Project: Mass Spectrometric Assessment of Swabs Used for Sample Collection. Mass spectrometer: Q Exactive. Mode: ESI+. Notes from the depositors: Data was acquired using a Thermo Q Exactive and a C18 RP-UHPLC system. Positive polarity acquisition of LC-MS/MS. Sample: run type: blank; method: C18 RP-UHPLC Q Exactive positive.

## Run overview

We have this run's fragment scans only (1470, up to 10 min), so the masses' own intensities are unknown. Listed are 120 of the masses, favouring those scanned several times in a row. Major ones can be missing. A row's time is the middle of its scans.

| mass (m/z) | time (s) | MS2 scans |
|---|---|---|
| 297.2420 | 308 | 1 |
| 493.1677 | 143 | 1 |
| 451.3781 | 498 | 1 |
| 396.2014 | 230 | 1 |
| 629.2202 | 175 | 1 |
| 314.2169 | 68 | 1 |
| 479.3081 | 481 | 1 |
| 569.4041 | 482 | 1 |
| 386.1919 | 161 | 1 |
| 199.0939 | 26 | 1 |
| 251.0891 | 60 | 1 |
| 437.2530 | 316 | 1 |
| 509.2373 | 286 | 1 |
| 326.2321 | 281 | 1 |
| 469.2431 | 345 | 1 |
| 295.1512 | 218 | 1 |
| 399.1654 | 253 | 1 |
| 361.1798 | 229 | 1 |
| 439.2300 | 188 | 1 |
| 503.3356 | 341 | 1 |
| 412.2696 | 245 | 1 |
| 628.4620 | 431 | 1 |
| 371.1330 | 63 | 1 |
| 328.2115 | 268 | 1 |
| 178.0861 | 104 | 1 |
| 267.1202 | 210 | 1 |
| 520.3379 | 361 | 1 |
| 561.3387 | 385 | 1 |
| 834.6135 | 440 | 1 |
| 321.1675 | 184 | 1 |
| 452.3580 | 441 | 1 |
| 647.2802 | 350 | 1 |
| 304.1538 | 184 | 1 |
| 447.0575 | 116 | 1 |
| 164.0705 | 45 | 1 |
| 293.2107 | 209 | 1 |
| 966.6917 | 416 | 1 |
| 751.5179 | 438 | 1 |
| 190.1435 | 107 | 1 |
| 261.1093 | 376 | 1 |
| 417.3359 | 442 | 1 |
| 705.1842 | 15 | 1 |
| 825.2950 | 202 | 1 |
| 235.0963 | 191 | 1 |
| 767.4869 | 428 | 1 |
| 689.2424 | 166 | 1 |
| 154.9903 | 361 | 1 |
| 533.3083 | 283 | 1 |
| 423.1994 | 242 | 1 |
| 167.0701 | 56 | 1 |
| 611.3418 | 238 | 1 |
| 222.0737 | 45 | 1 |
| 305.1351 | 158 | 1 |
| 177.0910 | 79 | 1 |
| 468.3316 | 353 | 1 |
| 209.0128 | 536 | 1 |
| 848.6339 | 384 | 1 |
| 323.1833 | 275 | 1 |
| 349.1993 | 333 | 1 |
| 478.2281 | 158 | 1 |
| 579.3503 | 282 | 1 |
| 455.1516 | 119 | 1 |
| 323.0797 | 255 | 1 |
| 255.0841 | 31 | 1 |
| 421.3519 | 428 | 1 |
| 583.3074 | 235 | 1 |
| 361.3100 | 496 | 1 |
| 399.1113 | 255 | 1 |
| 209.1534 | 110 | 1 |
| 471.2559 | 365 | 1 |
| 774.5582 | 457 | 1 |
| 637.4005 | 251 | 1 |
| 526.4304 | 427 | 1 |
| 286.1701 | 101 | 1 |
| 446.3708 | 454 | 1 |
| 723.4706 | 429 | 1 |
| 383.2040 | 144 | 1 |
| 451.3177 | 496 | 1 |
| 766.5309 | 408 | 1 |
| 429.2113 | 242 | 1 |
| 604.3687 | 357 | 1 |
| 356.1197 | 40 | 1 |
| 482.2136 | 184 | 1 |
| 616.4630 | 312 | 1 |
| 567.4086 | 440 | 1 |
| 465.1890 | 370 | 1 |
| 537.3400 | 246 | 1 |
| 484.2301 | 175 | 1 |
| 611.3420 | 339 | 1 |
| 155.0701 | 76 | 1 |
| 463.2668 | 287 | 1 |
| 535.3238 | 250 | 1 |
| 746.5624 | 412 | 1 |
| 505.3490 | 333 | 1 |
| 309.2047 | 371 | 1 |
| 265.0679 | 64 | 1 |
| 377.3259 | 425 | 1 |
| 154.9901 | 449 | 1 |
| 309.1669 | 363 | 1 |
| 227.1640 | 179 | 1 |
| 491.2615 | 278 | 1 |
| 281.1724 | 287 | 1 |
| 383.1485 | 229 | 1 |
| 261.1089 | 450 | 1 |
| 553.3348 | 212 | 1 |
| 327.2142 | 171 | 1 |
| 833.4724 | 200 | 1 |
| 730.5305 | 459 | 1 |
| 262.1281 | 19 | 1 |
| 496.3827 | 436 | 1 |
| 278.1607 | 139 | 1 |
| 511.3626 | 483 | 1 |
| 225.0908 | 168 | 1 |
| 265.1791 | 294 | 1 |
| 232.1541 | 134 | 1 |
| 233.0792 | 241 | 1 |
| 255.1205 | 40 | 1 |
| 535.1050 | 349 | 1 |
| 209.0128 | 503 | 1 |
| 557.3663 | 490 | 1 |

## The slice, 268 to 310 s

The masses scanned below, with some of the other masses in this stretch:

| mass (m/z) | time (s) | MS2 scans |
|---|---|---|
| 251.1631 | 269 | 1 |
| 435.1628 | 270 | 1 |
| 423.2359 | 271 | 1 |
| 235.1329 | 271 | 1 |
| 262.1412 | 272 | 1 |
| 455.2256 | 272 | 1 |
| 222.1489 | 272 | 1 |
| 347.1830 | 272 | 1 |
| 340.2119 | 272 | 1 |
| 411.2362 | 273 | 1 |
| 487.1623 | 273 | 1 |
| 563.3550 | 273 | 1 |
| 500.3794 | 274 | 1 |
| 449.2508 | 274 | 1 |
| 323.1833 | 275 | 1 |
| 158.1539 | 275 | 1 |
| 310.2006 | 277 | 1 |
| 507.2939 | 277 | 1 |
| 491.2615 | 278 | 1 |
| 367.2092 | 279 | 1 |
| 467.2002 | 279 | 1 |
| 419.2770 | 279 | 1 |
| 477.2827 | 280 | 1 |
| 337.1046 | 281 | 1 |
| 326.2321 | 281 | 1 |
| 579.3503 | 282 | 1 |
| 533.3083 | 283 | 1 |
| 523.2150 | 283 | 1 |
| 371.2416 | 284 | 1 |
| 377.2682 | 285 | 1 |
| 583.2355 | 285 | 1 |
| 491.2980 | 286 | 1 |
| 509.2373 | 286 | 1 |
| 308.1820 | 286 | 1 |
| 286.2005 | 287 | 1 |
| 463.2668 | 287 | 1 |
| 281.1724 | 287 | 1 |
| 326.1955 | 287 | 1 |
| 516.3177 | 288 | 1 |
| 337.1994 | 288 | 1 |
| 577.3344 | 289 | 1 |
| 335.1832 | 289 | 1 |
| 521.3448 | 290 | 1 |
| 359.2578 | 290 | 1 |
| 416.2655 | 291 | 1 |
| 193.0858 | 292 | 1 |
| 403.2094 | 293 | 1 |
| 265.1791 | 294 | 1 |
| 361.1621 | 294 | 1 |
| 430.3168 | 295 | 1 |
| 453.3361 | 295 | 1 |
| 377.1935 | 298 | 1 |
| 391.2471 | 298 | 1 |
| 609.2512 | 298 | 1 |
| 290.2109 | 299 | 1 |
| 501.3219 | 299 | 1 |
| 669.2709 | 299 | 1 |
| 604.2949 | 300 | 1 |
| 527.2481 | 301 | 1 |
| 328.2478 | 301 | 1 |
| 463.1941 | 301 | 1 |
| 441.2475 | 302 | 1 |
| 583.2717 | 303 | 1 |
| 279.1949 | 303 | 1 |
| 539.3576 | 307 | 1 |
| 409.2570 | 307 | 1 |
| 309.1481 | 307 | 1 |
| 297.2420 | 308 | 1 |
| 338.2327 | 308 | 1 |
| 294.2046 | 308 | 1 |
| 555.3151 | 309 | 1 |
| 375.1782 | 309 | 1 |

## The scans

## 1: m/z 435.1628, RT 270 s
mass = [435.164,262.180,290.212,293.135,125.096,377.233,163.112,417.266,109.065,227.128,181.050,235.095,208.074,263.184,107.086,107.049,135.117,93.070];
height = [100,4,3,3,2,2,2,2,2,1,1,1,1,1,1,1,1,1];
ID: Best ion formula, uncertain: C20H28NaO9+. This ion alone may not settle the call. (p = 0.53).
Peak assignments: 435.164: precursor | 235.095: C11H16NaO4+ | 227.128: C12H19O4+ | 208.074: C11H12O4+• | 181.050: C9H9O4+ | 163.112: C11H15O+ | 135.117: C10H15+ | 125.096: C8H13O+ | 109.065: C7H9O+ | 107.086: C8H11+ | 107.049: C7H7O+ | 93.070: C7H9+

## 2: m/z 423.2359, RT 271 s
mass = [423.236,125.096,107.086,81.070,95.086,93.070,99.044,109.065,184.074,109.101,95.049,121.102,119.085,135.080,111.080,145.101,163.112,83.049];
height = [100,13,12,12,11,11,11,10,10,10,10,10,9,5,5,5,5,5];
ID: Fragments with one fitting formula: 163.112 C11H15O+, 145.101 C11H13+, 135.080 C9H11O+, 125.096 C8H13O+, 121.102 C9H13+, 119.085 C9H11+, 111.080 C7H11O+, 109.101 C8H13+, 109.065 C7H9O+, 107.086 C8H11+, 99.044 C5H7O2+, 95.086 C7H11+, 95.049 C6H7O+, 93.070 C7H9+, 83.049 C5H7O+, 81.070 C6H9+. Tentative formulas, best first: C23H35O7+ 0.32. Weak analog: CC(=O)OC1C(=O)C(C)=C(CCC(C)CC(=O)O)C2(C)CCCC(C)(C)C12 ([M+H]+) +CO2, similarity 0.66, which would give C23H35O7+.

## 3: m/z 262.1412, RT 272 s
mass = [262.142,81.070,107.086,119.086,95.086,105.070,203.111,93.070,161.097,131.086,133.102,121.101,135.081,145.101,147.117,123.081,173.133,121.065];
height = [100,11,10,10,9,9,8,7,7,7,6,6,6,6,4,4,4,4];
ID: C13H21NNaO3+; most likely C13H21NO3 as [M+Na]+. No structure assigned. This ion alone may not settle the call. (p = 0.75).
Peak assignments: 262.142: precursor | 173.133: C13H17+ | 161.097: C11H13O+ | 147.117: C11H15+ | 145.101: C11H13+ | 135.081: C9H11O+ | 133.102: C10H13+ | 131.086: C10H11+ | 123.081: C8H11O+ | 121.101: C9H13+ | 121.065: C8H9O+ | 119.086: C9H11+ | 107.086: C8H11+ | 105.070: C8H9+ | 95.086: C7H11+ | 93.070: C7H9+ | 81.070: C6H9+

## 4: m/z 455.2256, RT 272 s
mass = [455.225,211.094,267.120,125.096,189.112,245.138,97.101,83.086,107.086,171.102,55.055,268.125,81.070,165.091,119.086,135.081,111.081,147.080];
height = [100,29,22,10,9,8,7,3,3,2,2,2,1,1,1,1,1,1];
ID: Best ion formula, uncertain: C21H36NaO9+.
Peak assignments: 455.225: precursor | 267.120: C12H20NaO5+ | 245.138: C12H21O5+ | 211.094: C9H16NaO4+ | 189.112: C9H17O4+ | 171.102: C9H15O3+ | 165.091: C10H13O2+ | 147.080: C10H11O+ | 135.081: C9H11O+ | 125.096: C8H13O+ | 119.086: C9H11+ | 111.081: C7H11O+ | 107.086: C8H11+ | 97.101: C7H13+ | 83.086: C6H11+ | 81.070: C6H9+ | 55.055: C4H7+

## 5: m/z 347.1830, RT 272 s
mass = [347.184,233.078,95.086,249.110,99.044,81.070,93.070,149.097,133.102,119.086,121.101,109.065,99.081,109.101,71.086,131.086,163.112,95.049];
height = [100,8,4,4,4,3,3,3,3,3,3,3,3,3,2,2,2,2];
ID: Best ion formula, uncertain: C18H28NaO5+. (p = 0.56).
Peak assignments: 347.184: precursor | 249.110: C12H18NaO4+ loss of C6H10O | 233.078: C11H14NaO4+ | 163.112: C11H15O+ | 149.097: C10H13O+ | 133.102: C10H13+ | 131.086: C10H11+ | 121.101: C9H13+ | 119.086: C9H11+ | 109.101: C8H13+ | 109.065: C7H9O+ | 99.081: C6H11O+ | 99.044: C5H7O2+ | 95.086: C7H11+ | 95.049: C6H7O+ | 93.070: C7H9+ | 81.070: C6H9+ | 71.086: C5H11+

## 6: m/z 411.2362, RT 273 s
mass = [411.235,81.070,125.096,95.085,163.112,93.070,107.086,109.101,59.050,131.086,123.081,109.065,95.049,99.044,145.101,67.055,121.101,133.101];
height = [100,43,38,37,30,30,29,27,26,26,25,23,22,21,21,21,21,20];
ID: Fragments with one fitting formula: 163.112 C11H15O+, 145.101 C11H13+, 133.101 C10H13+, 131.086 C10H11+, 125.096 C8H13O+, 123.081 C8H11O+, 121.101 C9H13+, 109.101 C8H13+, 109.065 C7H9O+, 107.086 C8H11+, 99.044 C5H7O2+, 95.085 C7H11+, 95.049 C6H7O+, 93.070 C7H9+, 81.070 C6H9+, 67.055 C5H7+, 59.050 C3H7O+. Tentative formulas, best first: C22H35O7+ 0.38. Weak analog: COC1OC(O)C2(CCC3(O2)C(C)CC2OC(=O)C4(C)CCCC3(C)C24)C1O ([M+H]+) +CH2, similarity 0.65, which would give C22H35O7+.

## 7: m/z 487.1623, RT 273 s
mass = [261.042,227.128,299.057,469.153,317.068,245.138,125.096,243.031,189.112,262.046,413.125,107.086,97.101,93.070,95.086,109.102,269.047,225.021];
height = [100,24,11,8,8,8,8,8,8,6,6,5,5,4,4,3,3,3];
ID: Fragments with one fitting formula: 125.096 C8H13O+, 107.086 C8H11+. Tentative formulas, best first: C25H28ClN2O6+ 0.09.

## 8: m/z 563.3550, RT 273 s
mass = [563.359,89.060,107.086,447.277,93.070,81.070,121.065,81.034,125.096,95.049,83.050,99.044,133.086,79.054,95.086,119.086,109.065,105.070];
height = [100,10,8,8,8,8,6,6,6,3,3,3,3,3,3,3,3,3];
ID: Fragments with one fitting formula: 133.086 C6H13O3+, 125.096 C8H13O+, 121.065 C8H9O+, 119.086 C9H11+, 109.065 C7H9O+, 107.086 C8H11+, 105.070 C8H9+, 99.044 C5H7O2+, 95.086 C7H11+, 95.049 C6H7O+, 93.070 C7H9+, 89.060 C4H9O2+, 83.050 C5H7O+, 81.070 C6H9+, 81.034 C5H5O+, 79.054 C6H7+.

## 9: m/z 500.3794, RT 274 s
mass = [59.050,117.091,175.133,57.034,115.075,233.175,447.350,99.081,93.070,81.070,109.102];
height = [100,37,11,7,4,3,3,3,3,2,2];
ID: Likely PPG (8), CC(O)COC(C)COC(C)COC(C)COC(C)COC(C)COC(C)COC(C)CO (C24H50O9, [M+NH4]+). (p = 0.72). Class: Organooxygen compounds.
Peak assignments: 175.133: C9H19O3+ | 117.091: C6H13O2+ | 115.075: C6H11O2+ | 59.050: C3H7O+ | 57.034: C3H5O+
Possible structures for C24H50O9 [M+NH4]+ (probability): 0.72 PPG (8), CC(O)COC(C)COC(C)COC(C)COC(C)COC(C)COC(C)COC(C)CO | 0.06 CC(O)COC(C)COC(C)COC(C)COCC(C)OCC(C)OCC(C)OCC(C)O | 0.22 none of these

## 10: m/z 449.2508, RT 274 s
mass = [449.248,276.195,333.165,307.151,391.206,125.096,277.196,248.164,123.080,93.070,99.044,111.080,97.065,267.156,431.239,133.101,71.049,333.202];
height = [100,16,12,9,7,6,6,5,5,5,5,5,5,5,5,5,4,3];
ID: Fragments with one fitting formula: 111.080 C7H11O+, 99.044 C5H7O2+, 97.065 C6H9O+, 93.070 C7H9+, 71.049 C4H7O+.

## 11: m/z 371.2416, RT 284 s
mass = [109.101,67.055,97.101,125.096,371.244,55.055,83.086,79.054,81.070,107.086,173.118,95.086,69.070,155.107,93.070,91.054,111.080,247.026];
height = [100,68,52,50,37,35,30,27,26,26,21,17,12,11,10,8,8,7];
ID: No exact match. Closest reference: Bonactin, CCC(O)CC1CCC(C(C)C(=O)OC(C)CC2CCC(C(C)C(=O)O)O2)O1 ([M+H]+ 401.2534), shifted by -30.0106 (-CH2O). That gives C20H34O6 ([M+H]+). The formula is firmer than the structure.
Peak assignments: 371.244: precursor | 125.096: C8H13O+ | 111.080: C7H11O+ | 109.101: C8H13+ | 107.086: C8H11+ | 97.101: C7H13+ | 95.086: C7H11+ | 93.070: C7H9+ | 91.054: C7H7+ | 83.086: C6H11+ | 81.070: C6H9+ | 79.054: C6H7+ | 69.070: C5H9+ | 67.055: C5H7+ | 55.055: C4H7+

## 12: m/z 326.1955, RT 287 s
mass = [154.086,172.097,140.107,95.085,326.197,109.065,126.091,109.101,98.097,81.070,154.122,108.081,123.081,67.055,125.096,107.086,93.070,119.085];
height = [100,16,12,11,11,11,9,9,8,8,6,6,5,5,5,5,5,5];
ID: Best ion formula, uncertain: C17H28NO5+. (p = 0.78).
Peak assignments: 326.197: precursor | 172.097: C8H14NO3+ | 154.122: C9H16NO+ | 154.086: C8H12NO2+ | 140.107: C8H14NO+ | 126.091: C7H12NO+ | 125.096: C8H13O+ | 123.081: C8H11O+ | 119.085: C9H11+ | 109.101: C8H13+ | 109.065: C7H9O+ | 108.081: C7H10N+ | 107.086: C8H11+ | 98.097: C6H12N+ | 95.085: C7H11+ | 93.070: C7H9+ | 81.070: C6H9+ | 67.055: C5H7+

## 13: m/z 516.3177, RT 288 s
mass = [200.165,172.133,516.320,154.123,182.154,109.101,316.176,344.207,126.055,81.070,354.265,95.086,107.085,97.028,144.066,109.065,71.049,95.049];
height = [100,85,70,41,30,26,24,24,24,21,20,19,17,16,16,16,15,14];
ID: Neutral losses: C6H10O5 to 354.265. Fragments with one fitting formula: 172.133 C9H18NO2+, 154.123 C9H16NO+, 144.066 C6H10NO3+, 126.055 C6H8NO2+, 109.101 C8H13+, 109.065 C7H9O+, 107.085 C8H11+, 97.028 C5H5O2+, 95.086 C7H11+, 95.049 C6H7O+, 81.070 C6H9+, 71.049 C4H7O+. Tentative formulas, best first: C26H46NO9+ 0.18.

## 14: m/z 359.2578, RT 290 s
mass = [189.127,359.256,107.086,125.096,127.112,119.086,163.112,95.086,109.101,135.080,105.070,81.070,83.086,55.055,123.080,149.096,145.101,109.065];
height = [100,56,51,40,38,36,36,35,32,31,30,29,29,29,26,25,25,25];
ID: Best ion formula, uncertain: C23H35O3+. (p = 0.78).
Peak assignments: 359.256: precursor | 189.127: C13H17O+ | 163.112: C11H15O+ | 149.096: C10H13O+ | 145.101: C11H13+ | 135.080: C9H11O+ | 127.112: C8H15O+ | 125.096: C8H13O+ | 123.080: C8H11O+ | 119.086: C9H11+ | 109.101: C8H13+ | 109.065: C7H9O+ | 107.086: C8H11+ | 105.070: C8H9+ | 95.086: C7H11+ | 83.086: C6H11+ | 81.070: C6H9+ | 55.055: C4H7+

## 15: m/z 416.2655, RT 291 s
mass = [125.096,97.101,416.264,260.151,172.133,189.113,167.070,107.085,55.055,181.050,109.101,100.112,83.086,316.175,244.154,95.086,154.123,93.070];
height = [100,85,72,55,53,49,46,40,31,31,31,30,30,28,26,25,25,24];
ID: Fragments with one fitting formula: 172.133 C9H18NO2+, 154.123 C9H16NO+, 125.096 C8H13O+, 109.101 C8H13+, 107.085 C8H11+, 100.112 C6H14N+, 97.101 C7H13+, 95.086 C7H11+, 93.070 C7H9+, 83.086 C6H11+, 55.055 C4H7+.

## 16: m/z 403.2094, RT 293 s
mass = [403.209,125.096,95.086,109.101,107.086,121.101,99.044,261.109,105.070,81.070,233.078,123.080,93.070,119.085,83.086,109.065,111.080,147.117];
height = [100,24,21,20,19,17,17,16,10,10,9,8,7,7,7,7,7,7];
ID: Best formula C21H32O6 as [M+Na]+; not identified further.
Peak assignments: 403.209: precursor | 261.109: C13H18NaO4+ | 233.078: C11H14NaO4+ | 147.117: C11H15+ | 125.096: C8H13O+ | 123.080: C8H11O+ | 121.101: C9H13+ | 119.085: C9H11+ | 111.080: C7H11O+ | 109.101: C8H13+ | 109.065: C7H9O+ | 107.086: C8H11+ | 105.070: C8H9+ | 99.044: C5H7O2+ | 95.086: C7H11+ | 93.070: C7H9+ | 83.086: C6H11+ | 81.070: C6H9+

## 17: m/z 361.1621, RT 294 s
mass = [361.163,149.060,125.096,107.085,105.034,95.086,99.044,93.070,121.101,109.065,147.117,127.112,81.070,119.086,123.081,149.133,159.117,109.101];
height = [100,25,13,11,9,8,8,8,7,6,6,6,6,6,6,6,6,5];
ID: Ion formula C18H26NaO6+; adduct and structure open. This ion alone may not settle the call. (p = 0.92).
Peak assignments: 361.163: precursor | 159.117: C12H15+ | 149.133: C11H17+ | 149.060: C9H9O2+ | 147.117: C11H15+ | 127.112: C8H15O+ | 125.096: C8H13O+ | 123.081: C8H11O+ | 121.101: C9H13+ | 119.086: C9H11+ | 109.101: C8H13+ | 109.065: C7H9O+ | 107.085: C8H11+ | 105.034: C7H5O+ | 99.044: C5H7O2+ | 95.086: C7H11+ | 93.070: C7H9+ | 81.070: C6H9+

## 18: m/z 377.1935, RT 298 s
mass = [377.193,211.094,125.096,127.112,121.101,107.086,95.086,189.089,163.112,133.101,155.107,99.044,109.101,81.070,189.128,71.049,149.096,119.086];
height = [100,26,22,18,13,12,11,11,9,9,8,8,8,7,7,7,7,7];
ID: Ion formula C19H30NaO6+; adduct and structure open. This ion alone may not settle the call. (p = 0.92).
Peak assignments: 377.193: precursor | 211.094: C9H16NaO4+ | 189.128: C13H17O+ | 189.089: C10H14NaO2+ | 163.112: C11H15O+ | 155.107: C9H15O2+ | 149.096: C10H13O+ | 133.101: C10H13+ | 127.112: C8H15O+ | 125.096: C8H13O+ | 121.101: C9H13+ | 119.086: C9H11+ | 109.101: C8H13+ | 107.086: C8H11+ | 99.044: C5H7O2+ | 95.086: C7H11+ | 81.070: C6H9+ | 71.049: C4H7O+

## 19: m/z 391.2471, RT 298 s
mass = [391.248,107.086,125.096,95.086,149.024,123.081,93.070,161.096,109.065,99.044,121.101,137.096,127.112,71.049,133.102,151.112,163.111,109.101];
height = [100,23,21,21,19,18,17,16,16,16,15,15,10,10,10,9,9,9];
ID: Ion formula C23H35O5+; adduct and structure open. (p = 0.98).
Peak assignments: 391.248: precursor | 163.111: C11H15O+ | 161.096: C11H13O+ | 151.112: C10H15O+ | 149.024: C8H5O3+ | 137.096: C9H13O+ | 133.102: C10H13+ | 127.112: C8H15O+ | 125.096: C8H13O+ | 123.081: C8H11O+ | 121.101: C9H13+ | 109.101: C8H13+ | 109.065: C7H9O+ | 107.086: C8H11+ | 99.044: C5H7O2+ | 95.086: C7H11+ | 93.070: C7H9+ | 71.049: C4H7O+

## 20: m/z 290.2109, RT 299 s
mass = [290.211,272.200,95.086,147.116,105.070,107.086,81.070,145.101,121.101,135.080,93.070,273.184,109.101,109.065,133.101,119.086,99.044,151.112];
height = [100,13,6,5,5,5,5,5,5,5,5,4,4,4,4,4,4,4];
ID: Ion formula C18H28NO2+; adduct and structure open. (p = 1.00).
Peak assignments: 290.211: precursor | 273.184: C18H25O2+ loss of NH3 | 272.200: C18H26NO+ loss of H2O | 151.112: C10H15O+ | 147.116: C11H15+ | 145.101: C11H13+ | 135.080: C9H11O+ | 133.101: C10H13+ | 121.101: C9H13+ | 119.086: C9H11+ | 109.101: C8H13+ | 109.065: C7H9O+ | 107.086: C8H11+ | 105.070: C8H9+ | 99.044: C5H7O2+ | 95.086: C7H11+ | 93.070: C7H9+ | 81.070: C6H9+

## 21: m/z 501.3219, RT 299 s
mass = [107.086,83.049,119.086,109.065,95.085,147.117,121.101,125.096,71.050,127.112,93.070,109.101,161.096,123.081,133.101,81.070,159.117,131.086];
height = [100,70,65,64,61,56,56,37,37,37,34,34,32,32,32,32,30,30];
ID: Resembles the [M+H-2H2O]+ spectrum of Cucurbitacin IIb (CC(C)(O)CCC(=O)C(C)(O)C1C(O)CC2(C)C3CC=C4C(CC(O)C(O)C4(C)C)C3(C)C(=O)CC12C, m/z 485.3262); the precursor differs by +O. Ion formula C30H45O6+. The link is tentative.
Peak assignments: 161.096: C11H13O+ | 159.117: C12H15+ | 147.117: C11H15+ | 133.101: C10H13+ | 131.086: C10H11+ | 125.096: C8H13O+ | 123.081: C8H11O+ | 121.101: C9H13+ | 119.086: C9H11+ | 109.101: C8H13+ | 109.065: C7H9O+ | 107.086: C8H11+ | 95.085: C7H11+ | 93.070: C7H9+ | 83.049: C5H7O+ | 81.070: C6H9+ | 71.050: C4H7O+

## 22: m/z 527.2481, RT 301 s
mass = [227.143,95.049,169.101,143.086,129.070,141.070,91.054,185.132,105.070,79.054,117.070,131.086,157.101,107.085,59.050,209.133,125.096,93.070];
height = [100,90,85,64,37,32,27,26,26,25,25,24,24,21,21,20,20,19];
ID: Ion formula C26H39O11+; adduct and structure open. (p = 0.98).
Peak assignments: 227.143: C16H19O+ | 209.133: C16H17+ | 185.132: C14H17+ | 169.101: C13H13+ | 157.101: C12H13+ | 143.086: C11H11+ | 141.070: C11H9+ | 131.086: C10H11+ | 129.070: C10H9+ | 125.096: C8H13O+ | 117.070: C9H9+ | 107.085: C8H11+ | 105.070: C8H9+ | 95.049: C6H7O+ | 93.070: C7H9+ | 91.054: C7H7+ | 79.054: C6H7+ | 59.050: C3H7O+

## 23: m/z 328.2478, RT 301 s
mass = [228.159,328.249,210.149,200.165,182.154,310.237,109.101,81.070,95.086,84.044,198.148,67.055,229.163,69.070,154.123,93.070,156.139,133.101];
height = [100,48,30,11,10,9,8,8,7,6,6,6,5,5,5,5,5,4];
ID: Ion formula C18H34NO4+; adduct and structure open. (p = 0.99).
Peak assignments: 328.249: precursor | 310.237: C18H32NO3+ loss of H2O | 228.159: C12H22NO3+ | 210.149: C12H20NO2+ | 200.165: C11H22NO2+ | 198.148: C11H20NO2+ | 182.154: C11H20NO+ | 156.139: C9H18NO+ | 154.123: C9H16NO+ | 109.101: C8H13+ | 95.086: C7H11+ | 93.070: C7H9+ | 84.044: C4H6NO+ | 81.070: C6H9+ | 69.070: C5H9+ | 67.055: C5H7+

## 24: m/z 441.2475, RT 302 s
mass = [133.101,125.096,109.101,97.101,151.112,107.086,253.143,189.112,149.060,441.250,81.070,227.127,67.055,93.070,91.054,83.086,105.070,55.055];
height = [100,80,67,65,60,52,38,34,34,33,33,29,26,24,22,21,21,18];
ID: The ion is best explained as C23H37O8+.
Peak assignments: 441.250: precursor | 253.143: C14H21O4+ | 227.127: C12H19O4+ | 189.112: C9H17O4+ | 151.112: C10H15O+ | 149.060: C9H9O2+ | 133.101: C10H13+ | 125.096: C8H13O+ | 109.101: C8H13+ | 107.086: C8H11+ | 105.070: C8H9+ | 97.101: C7H13+ | 93.070: C7H9+ | 91.054: C7H7+ | 83.086: C6H11+ | 81.070: C6H9+ | 67.055: C5H7+ | 55.055: C4H7+

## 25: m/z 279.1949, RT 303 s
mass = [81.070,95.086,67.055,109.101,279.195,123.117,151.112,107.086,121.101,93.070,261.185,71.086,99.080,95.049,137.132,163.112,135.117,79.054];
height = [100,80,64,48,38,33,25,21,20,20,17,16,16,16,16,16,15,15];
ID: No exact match. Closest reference: FA 17:2;O ([M+H-H2O]+ 265.2162), shifted by +13.9793 (+O -H2). Ion formula C17H27O3+. Probably CH2 oxidized to a carbonyl; the site is not known. Treat the relationship as a lead only.
Peak assignments: 279.195: precursor | 163.112: C11H15O+ | 151.112: C10H15O+ | 137.132: C10H17+ | 135.117: C10H15+ | 123.117: C9H15+ | 121.101: C9H13+ | 109.101: C8H13+ | 107.086: C8H11+ | 99.080: C6H11O+ | 95.086: C7H11+ | 95.049: C6H7O+ | 93.070: C7H9+ | 81.070: C6H9+ | 79.054: C6H7+ | 71.086: C5H11+ | 67.055: C5H7+

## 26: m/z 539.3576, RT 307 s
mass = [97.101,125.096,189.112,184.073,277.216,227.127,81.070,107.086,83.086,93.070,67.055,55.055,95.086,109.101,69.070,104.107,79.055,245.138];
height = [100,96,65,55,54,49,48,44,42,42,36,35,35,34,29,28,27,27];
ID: Precursor ion composition C30H51O8+; no structure assigned.
Peak assignments: 277.216: C18H29O2+ | 245.138: C12H21O5+ | 227.127: C12H19O4+ | 189.112: C9H17O4+ | 125.096: C8H13O+ | 109.101: C8H13+ | 107.086: C8H11+ | 97.101: C7H13+ | 95.086: C7H11+ | 93.070: C7H9+ | 83.086: C6H11+ | 81.070: C6H9+ | 79.055: C6H7+ | 69.070: C5H9+ | 67.055: C5H7+ | 55.055: C4H7+

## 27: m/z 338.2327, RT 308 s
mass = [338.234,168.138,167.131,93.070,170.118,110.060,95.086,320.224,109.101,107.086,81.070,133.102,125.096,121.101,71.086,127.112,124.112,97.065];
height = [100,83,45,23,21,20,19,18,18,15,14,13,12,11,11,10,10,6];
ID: Ion formula C19H32NO4+; adduct and structure open. (p = 0.98).
Peak assignments: 338.234: precursor | 170.118: C9H16NO2+ | 168.138: C10H18NO+ | 133.102: C10H13+ | 127.112: C8H15O+ | 125.096: C8H13O+ | 124.112: C8H14N+ | 121.101: C9H13+ | 110.060: C6H8NO+ | 109.101: C8H13+ | 107.086: C8H11+ | 97.065: C6H9O+ | 95.086: C7H11+ | 93.070: C7H9+ | 81.070: C6H9+ | 71.086: C5H11+

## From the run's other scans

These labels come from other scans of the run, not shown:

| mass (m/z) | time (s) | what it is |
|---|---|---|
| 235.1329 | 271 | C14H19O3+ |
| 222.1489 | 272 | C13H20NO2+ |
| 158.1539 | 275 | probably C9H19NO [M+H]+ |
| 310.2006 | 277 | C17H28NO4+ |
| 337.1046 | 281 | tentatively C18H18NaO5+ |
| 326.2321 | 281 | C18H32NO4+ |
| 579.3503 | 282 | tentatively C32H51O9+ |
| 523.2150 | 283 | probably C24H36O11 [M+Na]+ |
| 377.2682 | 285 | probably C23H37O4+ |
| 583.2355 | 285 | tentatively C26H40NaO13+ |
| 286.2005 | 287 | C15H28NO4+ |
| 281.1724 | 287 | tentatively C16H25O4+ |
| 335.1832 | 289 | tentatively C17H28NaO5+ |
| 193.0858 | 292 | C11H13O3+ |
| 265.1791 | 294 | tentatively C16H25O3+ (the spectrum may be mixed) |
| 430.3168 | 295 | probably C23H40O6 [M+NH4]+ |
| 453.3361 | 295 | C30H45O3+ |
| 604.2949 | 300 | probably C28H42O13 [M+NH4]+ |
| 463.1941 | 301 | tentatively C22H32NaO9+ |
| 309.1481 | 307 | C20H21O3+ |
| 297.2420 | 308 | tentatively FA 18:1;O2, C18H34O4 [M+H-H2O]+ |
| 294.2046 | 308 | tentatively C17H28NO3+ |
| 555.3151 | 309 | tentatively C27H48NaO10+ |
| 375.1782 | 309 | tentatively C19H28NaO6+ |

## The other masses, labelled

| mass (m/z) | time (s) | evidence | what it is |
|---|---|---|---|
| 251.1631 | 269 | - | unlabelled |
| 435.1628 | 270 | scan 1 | tentatively C20H28NaO9+ |
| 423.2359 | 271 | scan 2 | unlabelled |
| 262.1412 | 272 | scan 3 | probably C13H21NO3 [M+Na]+ |
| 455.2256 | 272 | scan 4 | tentatively C21H36NaO9+ |
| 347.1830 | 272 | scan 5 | tentatively C18H28NaO5+ |
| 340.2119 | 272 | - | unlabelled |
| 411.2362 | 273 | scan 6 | unlabelled |
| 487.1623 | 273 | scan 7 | unlabelled |
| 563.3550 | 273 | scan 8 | unlabelled |
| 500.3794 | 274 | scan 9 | likely PPG (8), C24H50O9 [M+NH4]+, usually a lab contaminant |
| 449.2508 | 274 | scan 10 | unlabelled |
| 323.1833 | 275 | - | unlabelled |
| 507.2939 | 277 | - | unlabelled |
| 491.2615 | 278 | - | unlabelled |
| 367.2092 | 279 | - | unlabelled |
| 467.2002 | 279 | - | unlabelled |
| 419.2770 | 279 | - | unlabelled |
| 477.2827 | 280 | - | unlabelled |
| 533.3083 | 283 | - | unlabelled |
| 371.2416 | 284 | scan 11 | probably C20H34O6 [M+H]+ |
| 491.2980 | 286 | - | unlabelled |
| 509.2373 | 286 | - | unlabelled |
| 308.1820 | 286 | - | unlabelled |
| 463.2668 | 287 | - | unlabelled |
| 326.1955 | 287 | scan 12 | tentatively C17H28NO5+ |
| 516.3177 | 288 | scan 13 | unlabelled |
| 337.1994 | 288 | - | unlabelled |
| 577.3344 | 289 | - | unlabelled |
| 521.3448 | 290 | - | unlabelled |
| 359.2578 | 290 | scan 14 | tentatively C23H35O3+ |
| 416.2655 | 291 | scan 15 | unlabelled |
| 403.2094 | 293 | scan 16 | probably C21H32O6 [M+Na]+ |
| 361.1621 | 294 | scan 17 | probably C18H26NaO6+ |
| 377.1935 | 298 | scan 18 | probably C19H30NaO6+ |
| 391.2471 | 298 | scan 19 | C23H35O5+ |
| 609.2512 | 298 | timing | probably [M+Na]+ of the molecule that gives 604.2949 (C28H42O13) |
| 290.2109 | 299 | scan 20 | C18H28NO2+ |
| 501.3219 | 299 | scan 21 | C30H45O6+ |
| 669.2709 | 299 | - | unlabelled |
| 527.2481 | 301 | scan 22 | C26H39O11+ |
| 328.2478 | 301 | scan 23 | C18H34NO4+ |
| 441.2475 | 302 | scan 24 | C23H37O8+ |
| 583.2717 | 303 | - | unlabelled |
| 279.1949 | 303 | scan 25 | C17H27O3+ |
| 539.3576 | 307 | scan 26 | C30H51O8+ |
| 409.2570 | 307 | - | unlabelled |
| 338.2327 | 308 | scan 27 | C19H32NO4+ |

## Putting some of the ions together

- At 300 s, 2 masses probably come from one molecule, C28H42O13: 604.2949 [M+NH4]+ and 609.2512 [M+Na]+.